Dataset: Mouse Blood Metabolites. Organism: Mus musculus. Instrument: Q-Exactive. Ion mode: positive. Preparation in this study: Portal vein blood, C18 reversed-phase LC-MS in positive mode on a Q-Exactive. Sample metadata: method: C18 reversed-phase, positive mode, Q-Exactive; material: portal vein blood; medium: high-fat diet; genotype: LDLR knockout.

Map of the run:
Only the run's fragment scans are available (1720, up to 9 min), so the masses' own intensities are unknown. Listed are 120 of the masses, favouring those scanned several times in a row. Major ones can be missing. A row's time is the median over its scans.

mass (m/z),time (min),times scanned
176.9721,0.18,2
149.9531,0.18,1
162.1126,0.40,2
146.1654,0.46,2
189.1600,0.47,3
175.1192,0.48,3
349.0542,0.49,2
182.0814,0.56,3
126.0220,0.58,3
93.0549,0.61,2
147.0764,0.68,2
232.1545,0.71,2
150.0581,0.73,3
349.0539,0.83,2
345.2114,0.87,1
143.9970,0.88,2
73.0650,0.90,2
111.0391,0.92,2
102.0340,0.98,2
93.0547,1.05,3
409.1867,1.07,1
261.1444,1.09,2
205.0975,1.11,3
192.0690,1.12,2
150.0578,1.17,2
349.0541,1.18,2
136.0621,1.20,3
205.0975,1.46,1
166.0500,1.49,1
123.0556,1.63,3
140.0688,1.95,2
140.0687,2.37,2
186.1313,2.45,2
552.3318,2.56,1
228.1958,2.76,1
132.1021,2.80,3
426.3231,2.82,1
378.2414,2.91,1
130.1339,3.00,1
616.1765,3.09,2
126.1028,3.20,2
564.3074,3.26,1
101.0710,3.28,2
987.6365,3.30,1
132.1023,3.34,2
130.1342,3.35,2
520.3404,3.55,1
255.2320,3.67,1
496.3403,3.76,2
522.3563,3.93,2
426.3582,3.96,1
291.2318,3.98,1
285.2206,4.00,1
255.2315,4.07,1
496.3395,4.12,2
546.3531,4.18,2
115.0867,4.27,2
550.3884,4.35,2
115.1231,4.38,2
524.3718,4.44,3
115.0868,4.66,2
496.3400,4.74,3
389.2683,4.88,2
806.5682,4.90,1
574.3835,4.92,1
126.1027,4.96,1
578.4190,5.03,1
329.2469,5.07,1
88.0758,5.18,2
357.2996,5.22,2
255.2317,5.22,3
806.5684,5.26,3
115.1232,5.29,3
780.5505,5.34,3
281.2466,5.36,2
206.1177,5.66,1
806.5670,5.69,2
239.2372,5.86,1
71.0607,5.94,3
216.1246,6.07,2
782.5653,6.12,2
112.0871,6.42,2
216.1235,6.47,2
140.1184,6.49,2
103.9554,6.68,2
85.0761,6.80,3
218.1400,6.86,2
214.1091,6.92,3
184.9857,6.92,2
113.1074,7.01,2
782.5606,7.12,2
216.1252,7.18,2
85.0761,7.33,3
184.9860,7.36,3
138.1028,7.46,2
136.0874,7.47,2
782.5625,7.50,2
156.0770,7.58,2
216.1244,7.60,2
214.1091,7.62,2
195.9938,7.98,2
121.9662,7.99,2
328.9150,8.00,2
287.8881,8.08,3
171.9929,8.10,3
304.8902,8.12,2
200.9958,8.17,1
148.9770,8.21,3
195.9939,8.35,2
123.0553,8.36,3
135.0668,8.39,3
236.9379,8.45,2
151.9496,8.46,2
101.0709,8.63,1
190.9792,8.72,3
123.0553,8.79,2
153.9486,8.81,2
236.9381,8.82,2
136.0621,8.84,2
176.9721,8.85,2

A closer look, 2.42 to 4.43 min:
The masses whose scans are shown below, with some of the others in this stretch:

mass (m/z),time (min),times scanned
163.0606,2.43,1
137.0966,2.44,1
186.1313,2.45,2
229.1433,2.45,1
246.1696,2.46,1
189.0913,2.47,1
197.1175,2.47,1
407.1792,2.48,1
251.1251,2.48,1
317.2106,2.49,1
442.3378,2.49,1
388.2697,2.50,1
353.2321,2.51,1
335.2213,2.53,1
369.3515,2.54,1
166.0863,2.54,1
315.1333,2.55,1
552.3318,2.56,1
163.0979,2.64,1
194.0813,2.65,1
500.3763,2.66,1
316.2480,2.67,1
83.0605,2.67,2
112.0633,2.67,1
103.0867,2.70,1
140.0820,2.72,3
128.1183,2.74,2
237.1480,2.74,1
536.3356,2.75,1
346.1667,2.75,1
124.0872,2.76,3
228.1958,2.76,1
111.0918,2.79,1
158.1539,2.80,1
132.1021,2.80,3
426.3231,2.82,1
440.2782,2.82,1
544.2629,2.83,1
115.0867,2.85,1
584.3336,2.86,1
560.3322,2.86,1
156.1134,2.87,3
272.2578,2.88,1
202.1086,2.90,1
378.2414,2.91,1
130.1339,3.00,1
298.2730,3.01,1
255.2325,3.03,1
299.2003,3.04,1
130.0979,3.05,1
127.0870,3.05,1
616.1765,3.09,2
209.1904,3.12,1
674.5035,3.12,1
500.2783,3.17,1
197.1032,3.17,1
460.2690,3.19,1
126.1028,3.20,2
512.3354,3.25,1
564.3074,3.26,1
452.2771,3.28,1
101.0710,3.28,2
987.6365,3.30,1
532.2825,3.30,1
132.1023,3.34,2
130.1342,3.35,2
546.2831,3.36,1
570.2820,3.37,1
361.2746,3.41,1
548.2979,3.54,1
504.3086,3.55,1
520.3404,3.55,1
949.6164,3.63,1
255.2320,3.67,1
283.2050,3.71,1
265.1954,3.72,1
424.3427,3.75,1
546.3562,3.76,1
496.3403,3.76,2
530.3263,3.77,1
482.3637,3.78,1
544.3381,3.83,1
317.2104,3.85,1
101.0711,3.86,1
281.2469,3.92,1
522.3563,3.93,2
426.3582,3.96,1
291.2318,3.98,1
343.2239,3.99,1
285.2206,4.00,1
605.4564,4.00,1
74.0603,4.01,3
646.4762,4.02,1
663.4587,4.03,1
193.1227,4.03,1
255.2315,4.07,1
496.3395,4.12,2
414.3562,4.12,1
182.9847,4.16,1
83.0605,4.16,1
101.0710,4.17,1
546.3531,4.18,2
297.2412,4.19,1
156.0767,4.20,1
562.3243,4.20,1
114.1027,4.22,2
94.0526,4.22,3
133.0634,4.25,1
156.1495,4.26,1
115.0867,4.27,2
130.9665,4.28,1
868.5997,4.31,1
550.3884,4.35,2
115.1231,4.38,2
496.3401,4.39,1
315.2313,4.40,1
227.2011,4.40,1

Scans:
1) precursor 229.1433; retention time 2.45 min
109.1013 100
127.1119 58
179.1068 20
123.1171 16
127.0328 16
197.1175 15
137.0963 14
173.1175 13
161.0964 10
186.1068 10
Likely formula C12H20O4 ([M+H]+, ion C12H21O4+).
Annotated peaks: 109.1013: C8H13+ (loss of C4H8O4) | 123.1171: C9H15+ (loss of C3H6O4) | 127.1119: C8H15O+ (loss of C4H6O3) | 137.0963: C9H13O+ (loss of C3H8O3) | 161.0964: C11H13O+ | 173.1175: C9H17O3+ (loss of C3H4O) | 179.1068: C11H15O2+ | 197.1175: C11H17O3+ (loss of CH4O)

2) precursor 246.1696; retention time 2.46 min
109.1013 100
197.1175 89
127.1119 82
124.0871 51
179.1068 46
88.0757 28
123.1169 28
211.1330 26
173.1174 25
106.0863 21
Elutes with scan 1, and together they fit one molecule, C12H20O4, as [M+H]+ there and [M+NH4]+ here. That would make the ion C12H24NO4+.
Annotated peaks: 109.1013: C8H13+ (loss of C4H11NO4) | 123.1169: C9H15+ (loss of C3H9NO4) | 127.1119: C8H15O+ (loss of C4H9NO3) | 173.1174: C9H17O3+ (loss of C3H7NO) | 179.1068: C11H15O2+ | 197.1175: C11H17O3+ | 211.1330: C12H19O3+ (loss of H2O + NH3)

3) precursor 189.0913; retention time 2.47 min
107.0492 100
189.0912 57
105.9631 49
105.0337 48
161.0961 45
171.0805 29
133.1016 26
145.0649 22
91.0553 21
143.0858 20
The ion is C12H13O2+.
Annotated peaks: 91.0553: C7H7+ (loss of C5H6O2) | 105.0337: C7H5O+ (loss of C5H8O) | 107.0492: C7H7O+ (loss of C5H6O) | 133.1016: C10H13+ (loss of C2O2) | 143.0858: C11H11+ (loss of CH2O2) | 145.0649: C10H9O+ (loss of C2H4O) | 161.0961: C11H13O+ (loss of CO) | 171.0805: C12H11O+ (loss of H2O) | 189.0912: C12H13O2+ (precursor)

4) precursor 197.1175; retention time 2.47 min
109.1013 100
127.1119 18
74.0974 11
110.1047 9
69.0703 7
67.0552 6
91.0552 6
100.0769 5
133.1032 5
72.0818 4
The ion is C11H17O3+.
Annotated peaks: 67.0552: C5H7+ (loss of C6H10O3) | 69.0703: C5H9+ (loss of C6H8O3) | 91.0552: C7H7+ (loss of C4H10O3) | 109.1013: C8H13+ (loss of C3H4O3) | 127.1119: C8H15O+ (loss of C3H2O2)

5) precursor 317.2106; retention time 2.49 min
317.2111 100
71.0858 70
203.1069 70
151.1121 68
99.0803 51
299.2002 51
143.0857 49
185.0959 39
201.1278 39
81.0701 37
The ion is C20H29O3+.
Annotated peaks: 71.0858: C5H11+ | 81.0701: C6H9+ | 99.0803: C6H11O+ | 143.0857: C11H11+ (loss of C9H18O3) | 151.1121: C10H15O+ (loss of C10H14O2) | 185.0959: C13H13O+ (loss of C7H16O2) | 201.1278: C14H17O+ (loss of C6H12O2) | 203.1069: C13H15O2+ (loss of C7H14O) | 299.2002: C20H27O2+ (loss of H2O) | 317.2111: C20H29O3+ (precursor)

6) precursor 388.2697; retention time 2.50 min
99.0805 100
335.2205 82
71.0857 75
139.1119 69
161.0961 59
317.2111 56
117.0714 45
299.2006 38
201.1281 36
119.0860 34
Likely formula C20H34O6 ([M+NH4]+, ion C20H38NO6+).
Ranked candidates for C20H34O6 [M+NH4]+: CCCCCC(=O)CCC1OC(O)CC(O)C1CC=CCCCC(=O)O 15% | CCCCCC1OC(C(O)C=CC(O)CC=CCCCC(=O)O)CC1O 5% | CCCCCC(O)C1CC(O)C(C=CC(O)CC=CCCCC(=O)O)O1 4% | something else 76%
Annotated peaks: 71.0857: C5H11+ | 99.0805: C6H11O+ | 119.0860: C9H11+ | 139.1119: C9H15O+ | 161.0961: C11H13O+ | 201.1281: C14H17O+ | 299.2006: C20H27O2+ | 317.2111: C20H29O3+ | 335.2205: C20H31O4+ (loss of 2 H2O + NH3)

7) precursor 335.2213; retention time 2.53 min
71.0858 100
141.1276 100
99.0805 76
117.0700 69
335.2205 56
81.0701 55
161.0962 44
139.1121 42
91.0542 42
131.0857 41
Appears at about the same time as scan 6, and together they fit one molecule, C20H34O6, as [M+NH4]+ there and [M+H-2H2O]+ here. So this ion is probably C20H31O4+.
Annotated peaks: 71.0858: C5H11+ | 81.0701: C6H9+ | 91.0542: C7H7+ | 99.0805: C6H11O+ | 117.0700: C9H9+ | 131.0857: C10H11+ | 139.1121: C9H15O+ (loss of C11H16O3) | 141.1276: C9H17O+ (loss of C11H14O3) | 161.0962: C11H13O+ (loss of C9H18O3) | 335.2205: C20H31O4+ (precursor)

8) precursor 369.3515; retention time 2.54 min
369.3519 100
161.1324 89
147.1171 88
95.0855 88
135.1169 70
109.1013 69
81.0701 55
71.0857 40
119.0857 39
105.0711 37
The ion is C27H45+. Likely class: Steroids and steroid derivatives.
Annotated peaks: 71.0857: C5H11+ | 81.0701: C6H9+ | 95.0855: C7H11+ | 109.1013: C8H13+ | 119.0857: C9H11+ | 135.1169: C10H15+ | 147.1171: C11H15+ | 161.1324: C12H17+ | 369.3519: C27H45+ (precursor)

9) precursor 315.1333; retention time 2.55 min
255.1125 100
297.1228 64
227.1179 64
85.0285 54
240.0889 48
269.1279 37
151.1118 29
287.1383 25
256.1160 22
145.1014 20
Likely formula C17H18N2O4 ([M+H]+, ion C17H19N2O4+).
Annotated peaks: 85.0285: C4H5O2+ | 145.1014: C11H13+ (loss of C6H6N2O4) | 151.1118: C10H15O+ (loss of C7H4N2O3) | 227.1179: C14H15N2O+ (loss of C3H4O3) | 240.0889: C14H12N2O2+• | 255.1125: C15H15N2O2+ (loss of C2H4O2) | 269.1279: C16H17N2O2+ (loss of CH2O2) | 287.1383: C16H19N2O3+ (loss of CO) | 297.1228: C17H17N2O3+ (loss of H2O)

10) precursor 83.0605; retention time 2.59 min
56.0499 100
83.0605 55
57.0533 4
Likely formula C4H6N2 ([M+H]+, ion C4H7N2+).
Ranked candidates for C4H6N2 [M+H]+: Fomepizole, Cc1cn[nH]c1 39% | 4-methylimidazole, Cc1cnc[nH]1 9% | something else 52%
Annotated peaks: 56.0499: C3H6N+ (loss of HCN) | 83.0605: C4H7N2+ (precursor)

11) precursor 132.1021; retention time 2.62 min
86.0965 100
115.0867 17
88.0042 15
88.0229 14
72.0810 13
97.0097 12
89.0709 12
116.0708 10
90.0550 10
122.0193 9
Likely formula C6H13NO2 ([M+H]+, ion C6H14NO2+).
Ranked candidates for C6H13NO2 [M+H]+: Isoleucine, CCC(C)C(N)C(=O)O 6% | Leucine, CC(C)CC(N)C(=O)O 4% | [(2R)-2-(methylamino)butyl] formate, CCC(COC=O)NC 3% | something else 87%
Annotated peaks: 72.0810: C4H10N+ (loss of C2H4O2) | 86.0965: C5H12N+ (loss of CH2O2) | 90.0550: C3H8NO2+ (loss of C3H6) | 116.0708: C5H10NO2+ (loss of CH4)

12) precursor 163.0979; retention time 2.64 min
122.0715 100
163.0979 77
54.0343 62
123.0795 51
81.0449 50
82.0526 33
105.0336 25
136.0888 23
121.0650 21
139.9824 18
The ion is C8H11N4+.
Annotated peaks: 54.0343: C3H4N+ (loss of C5H7N3) | 81.0449: C4H5N2+ (loss of C4H6N2) | 122.0715: C6H8N3+ (loss of C2H3N) | 123.0795: C6H9N3+• | 163.0979: C8H11N4+ (precursor)

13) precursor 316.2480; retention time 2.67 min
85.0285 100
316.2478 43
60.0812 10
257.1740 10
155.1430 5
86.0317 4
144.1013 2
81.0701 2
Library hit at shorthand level: CAR 10:0 | C17H33NO4 | [M+H]+.
Annotated peaks: 60.0812: C3H10N+ | 81.0701: C6H9+ | 85.0285: C4H5O2+ | 144.1013: C7H14NO2+ (loss of C10H20O2) | 155.1430: C10H19O+ (loss of C7H15NO3) | 257.1740: C14H25O4+ (loss of C3H9N) | 316.2478: C17H34NO4+ (precursor)

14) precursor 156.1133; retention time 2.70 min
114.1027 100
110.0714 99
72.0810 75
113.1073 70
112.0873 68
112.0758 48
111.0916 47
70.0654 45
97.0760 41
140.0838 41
The ion is C7H14N3O+.
Annotated peaks: 70.0654: C4H8N+ (loss of C3H6N2O) | 72.0810: C4H10N+ (loss of C3H4N2O) | 97.0760: C5H9N2+ (loss of C2H5NO) | 110.0714: C5H8N3+ (loss of C2H6O) | 111.0916: C6H11N2+ (loss of CH3NO) | 112.0758: C6H10NO+ (loss of CH4N2) | 112.0873: C5H10N3+ (loss of C2H4O) | 113.1073: C6H13N2+ (loss of HNCO) | 114.1027: C5H12N3+ (loss of C2H2O)

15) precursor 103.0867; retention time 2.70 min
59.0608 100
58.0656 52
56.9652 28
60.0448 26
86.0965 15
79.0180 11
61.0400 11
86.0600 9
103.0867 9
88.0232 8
Likely formula C4H10N2O ([M+H]+, ion C4H11N2O+).
Ranked candidates for C4H10N2O [M+H]+: 1,4,5-oxadiazepane, C1COCCNN1 6% | 2-methyl-1,3,4-oxadiazinane, CC1NNCCO1 5% | 2,5-dimethyl-1,3,4-oxadiazolidine, CC1NNC(C)O1 4% | something else 85%
Annotated peaks: 58.0656: C3H8N+ (loss of CH3NO) | 59.0608: C2H7N2+ (loss of C2H4O) | 60.0448: C2H6NO+ (loss of C2H5N) | 86.0600: C4H8NO+ (loss of NH3) | 103.0867: C4H11N2O+ (precursor)

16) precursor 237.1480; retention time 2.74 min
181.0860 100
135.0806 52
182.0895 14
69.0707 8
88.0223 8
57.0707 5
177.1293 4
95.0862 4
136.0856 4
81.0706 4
The ion is C14H21O3+.
Annotated peaks: 57.0707: C4H9+ (loss of C10H12O3) | 69.0707: C5H9+ (loss of C9H12O3) | 95.0862: C7H11+ (loss of C7H10O3) | 135.0806: C9H11O+ (loss of C5H10O2) | 181.0860: C10H13O3+ (loss of C4H8)

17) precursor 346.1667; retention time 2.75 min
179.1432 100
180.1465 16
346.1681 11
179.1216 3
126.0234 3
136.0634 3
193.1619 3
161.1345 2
The ion is C16H28NO5S+.
Annotated peaks: 179.1432: C12H19O+ (loss of C4H9NO4S) | 346.1681: C16H28NO5S+ (precursor)

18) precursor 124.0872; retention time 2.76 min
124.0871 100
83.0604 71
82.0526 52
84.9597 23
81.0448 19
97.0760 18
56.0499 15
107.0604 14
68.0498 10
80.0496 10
The ion is C6H10N3+.
Annotated peaks: 56.0499: C3H6N+ (loss of C3H4N2) | 68.0498: C4H6N+ (loss of C2H4N2) | 80.0496: C5H6N+ (loss of CH4N2) | 81.0448: C4H5N2+ (loss of C2H5N) | 83.0604: C4H7N2+ (loss of C2H3N) | 97.0760: C5H9N2+ (loss of HCN) | 107.0604: C6H7N2+ (loss of NH3) | 124.0871: C6H10N3+ (precursor)

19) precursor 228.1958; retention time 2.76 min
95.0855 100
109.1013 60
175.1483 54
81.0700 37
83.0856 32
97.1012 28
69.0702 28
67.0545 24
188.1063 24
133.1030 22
The ion is C13H26NO2+. Likely class: Fatty Acyls.
Annotated peaks: 67.0545: C5H7+ (loss of C8H19NO2) | 69.0702: C5H9+ (loss of C8H17NO2) | 81.0700: C6H9+ (loss of C7H17NO2) | 83.0856: C6H11+ (loss of C7H15NO2) | 95.0855: C7H11+ (loss of C6H15NO2) | 97.1012: C7H13+ (loss of C6H13NO2) | 109.1013: C8H13+ (loss of C5H13NO2) | 175.1483: C13H19+ (loss of 2 H2O + NH3)

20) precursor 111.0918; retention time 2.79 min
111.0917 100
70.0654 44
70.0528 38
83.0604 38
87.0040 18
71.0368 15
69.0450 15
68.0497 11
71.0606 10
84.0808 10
The ion is C6H11N2+. Possibly formed in the source.
Annotated peaks: 68.0497: C4H6N+ (loss of C2H5N) | 69.0450: C3H5N2+ (loss of C3H6) | 70.0654: C4H8N+ (loss of C2H3N) | 71.0606: C3H7N2+ (loss of C3H4) | 83.0604: C4H7N2+ (loss of C2H4) | 84.0808: C5H10N+ (loss of HCN) | 111.0917: C6H11N2+ (precursor)

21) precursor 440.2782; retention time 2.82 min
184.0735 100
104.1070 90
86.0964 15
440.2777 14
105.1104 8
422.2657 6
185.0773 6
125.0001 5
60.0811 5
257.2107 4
lysophosphatidylcholine; LPC 12:0; C20H42NO7P; [M+H]+.
Annotated peaks: 60.0811: C3H10N+ | 86.0964: C5H12N+ | 104.1070: C5H14NO+ | 125.0001: C2H6O4P+ | 184.0735: C5H15NO4P+ | 422.2657: C20H41NO6P+ (loss of H2O) | 440.2777: C20H43NO7P+ (precursor)

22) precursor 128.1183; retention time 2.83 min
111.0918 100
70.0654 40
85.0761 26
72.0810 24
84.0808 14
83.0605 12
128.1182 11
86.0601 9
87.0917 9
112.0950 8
The ion is C6H14N3+.
Ranked candidates for C6H13N3 [M+H]+: 2-(2-methyl-4,5-dihydroimidazol-1-yl)ethanamine, CC1=NCCN1CCN 10% | something else 90%
Annotated peaks: 70.0654: C4H8N+ (loss of C2H6N2) | 72.0810: C4H10N+ (loss of C2H4N2) | 83.0605: C4H7N2+ (loss of C2H7N) | 84.0808: C5H10N+ (loss of CH4N2) | 85.0761: C4H9N2+ (loss of C2H5N) | 87.0917: C4H11N2+ (loss of C2H3N) | 111.0918: C6H11N2+ (loss of NH3) | 128.1182: C6H14N3+ (precursor)

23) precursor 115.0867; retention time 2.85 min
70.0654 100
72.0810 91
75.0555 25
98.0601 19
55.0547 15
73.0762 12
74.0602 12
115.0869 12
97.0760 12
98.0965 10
The ion is C5H11N2O+.
Annotated peaks: 55.0547: C4H7+ (loss of CH4N2O) | 70.0654: C4H8N+ (loss of CH3NO) | 72.0810: C4H10N+ (loss of HNCO) | 73.0762: C3H9N2+ (loss of C2H2O) | 74.0602: C3H8NO+ (loss of C2H3N) | 75.0555: C2H7N2O+ (loss of C3H4) | 97.0760: C5H9N2+ (loss of H2O) | 98.0601: C5H8NO+ (loss of NH3) | 115.0869: C5H11N2O+ (precursor)

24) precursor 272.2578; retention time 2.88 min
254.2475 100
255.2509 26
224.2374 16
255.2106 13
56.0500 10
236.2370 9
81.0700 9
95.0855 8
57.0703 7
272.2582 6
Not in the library, but it fragments like SPB 17:1;O2 offset by -14.0157 = -CH2. Likely C16H33NO2, observed as [M+H]+. Treat the relationship as a lead only.
Annotated peaks: 56.0500: C3H6N+ | 57.0703: C4H9+ | 81.0700: C6H9+ | 95.0855: C7H11+ | 224.2374: C15H30N+ (loss of CH4O2) | 236.2370: C16H30N+ (loss of 2 H2O) | 254.2475: C16H32NO+ (loss of H2O) | 272.2582: C16H34NO2+ (precursor)

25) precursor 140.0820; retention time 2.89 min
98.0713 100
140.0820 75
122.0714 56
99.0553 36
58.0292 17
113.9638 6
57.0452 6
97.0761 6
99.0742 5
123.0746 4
The ion is C6H10N3O+.
Annotated peaks: 57.0452: C2H5N2+ (loss of C4H5NO) | 58.0292: C2H4NO+ (loss of C4H6N2) | 97.0761: C5H9N2+ (loss of HNCO) | 98.0713: C4H8N3+ (loss of C2H2O) | 99.0553: C4H7N2O+ (loss of C2H3N) | 122.0714: C6H8N3+ (loss of H2O) | 140.0820: C6H10N3O+ (precursor)

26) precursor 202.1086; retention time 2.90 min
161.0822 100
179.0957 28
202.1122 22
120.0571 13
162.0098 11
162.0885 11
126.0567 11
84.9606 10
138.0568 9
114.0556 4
The ion is C10H12N5+.
Annotated peaks: 161.0822: C8H9N4+ (loss of C2H3N)

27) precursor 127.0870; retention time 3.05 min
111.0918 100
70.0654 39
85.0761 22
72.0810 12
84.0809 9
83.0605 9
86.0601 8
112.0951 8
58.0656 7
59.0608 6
The ion is C6H11N2O+.

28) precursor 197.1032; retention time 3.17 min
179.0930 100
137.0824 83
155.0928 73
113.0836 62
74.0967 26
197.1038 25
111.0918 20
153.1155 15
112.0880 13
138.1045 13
Likely formula C8H12N4O2 ([M+H]+, ion C8H13N4O2+).
Annotated peaks: 111.0918: C6H11N2+ (loss of C2H2N2O2) | 137.0824: C6H9N4+ (loss of C2H4O2) | 155.0928: C6H11N4O+ (loss of C2H2O) | 179.0930: C8H11N4O+ (loss of H2O) | 197.1038: C8H13N4O2+ (precursor)

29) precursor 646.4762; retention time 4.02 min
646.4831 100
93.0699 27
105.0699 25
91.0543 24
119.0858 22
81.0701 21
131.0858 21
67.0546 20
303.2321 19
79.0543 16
Low-mass fragments fit 131.0858 C10H11+, 119.0858 C9H11+, 105.0699 C8H9+, 93.0699 C7H9+, 91.0543 C7H7+, 81.0701 C6H9+, 79.0543 C6H7+, 67.0546 C5H7+.

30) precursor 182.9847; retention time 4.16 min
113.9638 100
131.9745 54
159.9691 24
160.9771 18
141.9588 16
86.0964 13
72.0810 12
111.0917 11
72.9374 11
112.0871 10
Reads as inorganic or metal-containing ion.

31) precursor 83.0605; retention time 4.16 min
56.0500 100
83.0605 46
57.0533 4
Likely formula C4H6N2 ([M+H]+, ion C4H7N2+).
Ranked candidates for C4H6N2 [M+H]+: Fomepizole, Cc1cn[nH]c1 39% | 4-methylimidazole, Cc1cnc[nH]1 9% | something else 52%
Annotated peaks: 56.0500: C3H6N+ (loss of HCN) | 83.0605: C4H7N2+ (precursor)

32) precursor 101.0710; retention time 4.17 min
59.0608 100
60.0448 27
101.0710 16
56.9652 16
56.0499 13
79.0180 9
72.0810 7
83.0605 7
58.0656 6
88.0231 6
Likely formula C4H8N2O ([M+H]+, ion C4H9N2O+).
Ranked candidates for C4H8N2O [M+H]+: N-(1-aminoethenyl)acetamide, C=C(N)NC(C)=O 15% | N-(methyliminomethyl)acetamide, CN=CNC(C)=O 7% | something else 78%
Annotated peaks: 56.0499: C3H6N+ (loss of CH3NO) | 58.0656: C3H8N+ (loss of HNCO) | 59.0608: C2H7N2+ (loss of C2H2O) | 60.0448: C2H6NO+ (loss of C2H3N) | 83.0605: C4H7N2+ (loss of H2O) | 101.0710: C4H9N2O+ (precursor)

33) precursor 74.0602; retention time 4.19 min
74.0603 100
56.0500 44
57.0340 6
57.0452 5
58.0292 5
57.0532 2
Likely formula C3H7NO ([M+H]+, ion C3H8NO+).
Ranked candidates for C3H7NO [M+H]+: Aminoacetone, CC(=O)CN 24% | Acetone oxime, CC(C)=NO 6% | N-Methylacetamide, CNC(C)=O 3% | 3-Aminopropanal, NCCC=O 3% | something else 64%
Annotated peaks: 56.0500: C3H6N+ (loss of H2O) | 57.0340: C3H5O+ (loss of NH3) | 58.0292: C2H4NO+ (loss of CH4) | 74.0603: C3H8NO+ (precursor)

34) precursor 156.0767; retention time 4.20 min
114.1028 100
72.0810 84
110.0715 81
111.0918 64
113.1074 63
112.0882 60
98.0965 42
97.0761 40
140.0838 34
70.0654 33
Ion formula probably C6H10N3O2+.

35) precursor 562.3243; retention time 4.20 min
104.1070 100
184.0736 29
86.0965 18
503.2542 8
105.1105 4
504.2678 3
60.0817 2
Tentatively the lipid LPC 18:0 (C26H54NO7P, [M+K]+).
Annotated peaks: 86.0965: C5H12N+ | 104.1070: C5H14NO+ | 503.2542: C23H45KO7P+ (loss of C3H9N)

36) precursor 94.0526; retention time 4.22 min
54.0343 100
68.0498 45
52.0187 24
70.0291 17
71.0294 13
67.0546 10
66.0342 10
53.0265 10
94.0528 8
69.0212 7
Low-mass fragments fit 66.0342 C4H4N+, 54.0343 C3H4N+, 52.0187 C3H2N+.

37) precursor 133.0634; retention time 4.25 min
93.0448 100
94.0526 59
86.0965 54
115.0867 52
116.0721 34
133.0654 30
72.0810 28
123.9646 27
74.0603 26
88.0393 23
Low-mass fragments fit 93.0448 C5H5N2+, 86.0965 C5H12N+.

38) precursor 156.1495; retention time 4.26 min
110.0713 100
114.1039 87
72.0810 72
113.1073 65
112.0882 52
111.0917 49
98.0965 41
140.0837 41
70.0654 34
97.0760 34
Ion formula probably C8H18N3+.

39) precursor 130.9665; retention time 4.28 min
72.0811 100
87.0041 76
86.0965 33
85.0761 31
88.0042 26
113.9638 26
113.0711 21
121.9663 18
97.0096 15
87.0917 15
Unassigned.

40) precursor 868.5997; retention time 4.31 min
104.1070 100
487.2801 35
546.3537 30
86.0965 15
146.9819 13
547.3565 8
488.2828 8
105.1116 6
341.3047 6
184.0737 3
Low-mass fragments fit 104.1070 C5H14NO+, 86.0965 C5H12N+.

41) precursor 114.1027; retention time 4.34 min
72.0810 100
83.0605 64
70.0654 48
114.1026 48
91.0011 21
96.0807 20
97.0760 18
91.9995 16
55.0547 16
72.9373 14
Likely formula C5H11N3 ([M+H]+, ion C5H12N3+).
Annotated peaks: 55.0547: C4H7+ (loss of CH5N3) | 70.0654: C4H8N+ (loss of CH4N2) | 72.0810: C4H10N+ (loss of CH2N2) | 83.0605: C4H7N2+ (loss of CH5N) | 97.0760: C5H9N2+ (loss of NH3) | 114.1026: C5H12N3+ (precursor)

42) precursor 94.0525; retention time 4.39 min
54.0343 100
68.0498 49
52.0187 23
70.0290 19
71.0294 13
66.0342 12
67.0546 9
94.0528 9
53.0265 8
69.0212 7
Low-mass fragments fit 66.0342 C4H4N+, 54.0343 C3H4N+, 52.0187 C3H2N+.

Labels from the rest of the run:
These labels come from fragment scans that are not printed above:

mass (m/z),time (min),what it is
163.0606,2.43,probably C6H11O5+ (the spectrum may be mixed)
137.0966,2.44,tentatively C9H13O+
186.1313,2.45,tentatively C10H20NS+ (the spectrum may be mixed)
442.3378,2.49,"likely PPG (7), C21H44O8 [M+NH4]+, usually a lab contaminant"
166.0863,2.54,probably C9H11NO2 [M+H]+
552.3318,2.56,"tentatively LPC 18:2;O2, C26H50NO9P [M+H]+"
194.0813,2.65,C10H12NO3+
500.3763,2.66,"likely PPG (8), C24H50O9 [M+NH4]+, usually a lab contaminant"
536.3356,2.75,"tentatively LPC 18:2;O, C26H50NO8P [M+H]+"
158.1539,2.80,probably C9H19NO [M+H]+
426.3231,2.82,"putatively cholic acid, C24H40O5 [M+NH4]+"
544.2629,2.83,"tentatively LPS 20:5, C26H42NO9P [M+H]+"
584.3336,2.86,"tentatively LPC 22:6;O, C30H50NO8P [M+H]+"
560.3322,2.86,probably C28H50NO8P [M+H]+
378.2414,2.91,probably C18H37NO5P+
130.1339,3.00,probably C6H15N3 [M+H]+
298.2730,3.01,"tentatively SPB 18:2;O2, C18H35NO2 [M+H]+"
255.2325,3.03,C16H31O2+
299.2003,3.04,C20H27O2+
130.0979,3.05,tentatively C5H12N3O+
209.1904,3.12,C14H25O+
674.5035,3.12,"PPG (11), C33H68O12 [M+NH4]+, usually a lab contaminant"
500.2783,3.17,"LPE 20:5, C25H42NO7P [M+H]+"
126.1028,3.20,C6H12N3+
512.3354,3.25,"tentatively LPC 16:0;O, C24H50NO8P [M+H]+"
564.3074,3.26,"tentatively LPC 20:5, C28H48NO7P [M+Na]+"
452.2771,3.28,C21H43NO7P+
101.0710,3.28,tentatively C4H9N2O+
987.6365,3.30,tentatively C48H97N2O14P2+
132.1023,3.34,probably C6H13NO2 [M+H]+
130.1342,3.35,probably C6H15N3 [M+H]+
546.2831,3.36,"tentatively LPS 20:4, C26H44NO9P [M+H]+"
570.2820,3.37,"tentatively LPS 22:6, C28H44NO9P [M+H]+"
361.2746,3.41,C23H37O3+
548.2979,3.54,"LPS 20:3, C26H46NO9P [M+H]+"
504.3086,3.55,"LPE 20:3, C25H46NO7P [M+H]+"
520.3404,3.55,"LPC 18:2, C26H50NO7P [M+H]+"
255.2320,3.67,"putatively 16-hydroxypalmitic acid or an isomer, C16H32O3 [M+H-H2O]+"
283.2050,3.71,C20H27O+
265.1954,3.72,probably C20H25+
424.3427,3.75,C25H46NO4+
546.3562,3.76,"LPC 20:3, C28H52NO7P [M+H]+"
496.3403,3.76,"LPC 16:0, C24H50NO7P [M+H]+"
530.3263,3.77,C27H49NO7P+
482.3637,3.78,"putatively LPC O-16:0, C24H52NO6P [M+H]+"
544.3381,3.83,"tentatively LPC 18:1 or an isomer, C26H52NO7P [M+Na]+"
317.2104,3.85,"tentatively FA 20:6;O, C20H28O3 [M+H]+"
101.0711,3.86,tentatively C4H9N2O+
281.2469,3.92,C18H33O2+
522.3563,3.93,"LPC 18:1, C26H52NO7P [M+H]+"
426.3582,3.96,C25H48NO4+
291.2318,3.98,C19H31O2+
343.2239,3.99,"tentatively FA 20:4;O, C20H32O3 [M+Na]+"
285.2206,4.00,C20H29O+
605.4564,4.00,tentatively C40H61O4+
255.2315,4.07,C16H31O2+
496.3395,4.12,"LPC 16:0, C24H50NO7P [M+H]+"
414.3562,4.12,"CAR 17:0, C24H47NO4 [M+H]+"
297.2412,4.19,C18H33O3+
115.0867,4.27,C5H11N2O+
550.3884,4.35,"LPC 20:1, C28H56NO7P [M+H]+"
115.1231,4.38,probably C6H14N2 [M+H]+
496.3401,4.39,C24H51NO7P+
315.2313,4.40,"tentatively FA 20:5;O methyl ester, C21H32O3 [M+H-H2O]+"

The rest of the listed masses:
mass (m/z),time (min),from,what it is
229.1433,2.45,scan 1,probably C12H20O4 [M+H]+
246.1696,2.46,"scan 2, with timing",probably [M+NH4]+ of the molecule that gives 229.1433 (C12H20O4)
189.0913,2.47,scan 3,C12H13O2+
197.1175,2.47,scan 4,C11H17O3+
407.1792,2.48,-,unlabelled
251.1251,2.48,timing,probably [M+Na]+ of the molecule that gives 229.1433 (C12H20O4)
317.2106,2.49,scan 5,C20H29O3+
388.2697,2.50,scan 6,probably C20H34O6 [M+NH4]+
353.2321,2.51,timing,probably [M+H-H2O]+ of the molecule that gives 388.2697 (C20H34O6)
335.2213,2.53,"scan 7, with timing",probably [M+H-2H2O]+ of the molecule that gives 388.2697 (C20H34O6)
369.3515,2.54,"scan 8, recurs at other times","C27H45+ (perhaps background, or a peak's tail)"
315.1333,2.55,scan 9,probably C17H18N2O4 [M+H]+
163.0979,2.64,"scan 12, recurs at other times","C8H11N4+ (perhaps background, or a peak's tail)"
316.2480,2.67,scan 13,"putatively CAR 10:0, C17H33NO4 [M+H]+"
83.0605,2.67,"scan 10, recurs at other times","probably C4H6N2 [M+H]+ (perhaps background, or a peak's tail)"
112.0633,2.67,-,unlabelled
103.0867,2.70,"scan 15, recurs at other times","probably C4H10N2O [M+H]+ (perhaps background, or a peak's tail)"
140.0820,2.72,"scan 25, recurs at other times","C6H10N3O+ (perhaps background, or a peak's tail)"
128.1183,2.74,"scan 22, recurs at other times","C6H14N3+ (perhaps background, or a peak's tail)"
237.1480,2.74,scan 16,C14H21O3+
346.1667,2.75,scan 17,C16H28NO5S+
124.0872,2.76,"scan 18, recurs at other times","C6H10N3+ (perhaps background, or a peak's tail)"
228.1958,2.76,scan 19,C13H26NO2+
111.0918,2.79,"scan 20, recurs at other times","C6H11N2+ (perhaps background, or a peak's tail)"
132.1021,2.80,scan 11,probably C6H13NO2 [M+H]+
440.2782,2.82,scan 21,"LPC 12:0, C20H42NO7P [M+H]+"
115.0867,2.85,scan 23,C5H11N2O+
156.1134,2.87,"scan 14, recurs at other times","C7H14N3O+ (perhaps background, or a peak's tail)"
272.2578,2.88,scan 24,probably C16H33NO2 [M+H]+
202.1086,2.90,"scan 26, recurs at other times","C10H12N5+ (perhaps background, or a peak's tail)"
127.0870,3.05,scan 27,probably C6H11N2O+
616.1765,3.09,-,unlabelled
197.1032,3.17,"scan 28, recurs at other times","probably C8H12N4O2 [M+H]+ (perhaps background, or a peak's tail)"
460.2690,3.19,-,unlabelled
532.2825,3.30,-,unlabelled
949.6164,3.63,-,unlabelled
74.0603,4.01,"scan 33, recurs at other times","probably C3H7NO [M+H]+ (perhaps background, or a peak's tail)"
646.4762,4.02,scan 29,unlabelled
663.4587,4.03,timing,probably [2M+Na]+ of the molecule that gives 343.2239 (tentatively FA 20:4;O)
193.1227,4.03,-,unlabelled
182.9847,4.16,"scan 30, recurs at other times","probably an inorganic or metal-containing ion (perhaps background, or a peak's tail)"
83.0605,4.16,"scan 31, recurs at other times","probably C4H6N2 [M+H]+ (perhaps background, or a peak's tail)"
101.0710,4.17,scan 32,probably C4H8N2O [M+H]+
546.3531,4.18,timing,probably [M+Na]+ of the molecule that gives 562.3243 (tentatively LPC 18:0)
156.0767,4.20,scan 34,tentatively C6H10N3O2+
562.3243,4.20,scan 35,"tentatively LPC 18:0, C26H54NO7P [M+K]+"
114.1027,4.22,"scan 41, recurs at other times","probably C5H11N3 [M+H]+ (perhaps background, or a peak's tail)"
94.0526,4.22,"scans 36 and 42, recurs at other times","unlabelled (perhaps background, or a peak's tail)"
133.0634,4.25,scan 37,unlabelled
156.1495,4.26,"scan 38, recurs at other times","tentatively C8H18N3+ (perhaps background, or a peak's tail)"
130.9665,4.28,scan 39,unlabelled
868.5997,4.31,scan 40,unlabelled
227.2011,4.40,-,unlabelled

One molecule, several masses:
- At 2.45 min, 3 masses probably come from one molecule, C12H20O4: 229.1433 [M+H]+, 251.1251 [M+Na]+ and 246.1696 [M+NH4]+.
- At 2.50 min, 3 masses probably come from one molecule, C20H34O6: 388.2697 [M+NH4]+, 353.2321 [M+H-H2O]+ and 335.2213 [M+H-2H2O]+.
- At 3.99 min, 2 masses probably come from one molecule, tentatively FA 20:4;O (C20H32O3): 343.2239 [M+Na]+ and 663.4587 [2M+Na]+.
- At 4.20 min, 2 masses probably come from one molecule, tentatively LPC 18:0 (C26H54NO7P): 562.3243 [M+K]+ and 546.3531 [M+Na]+.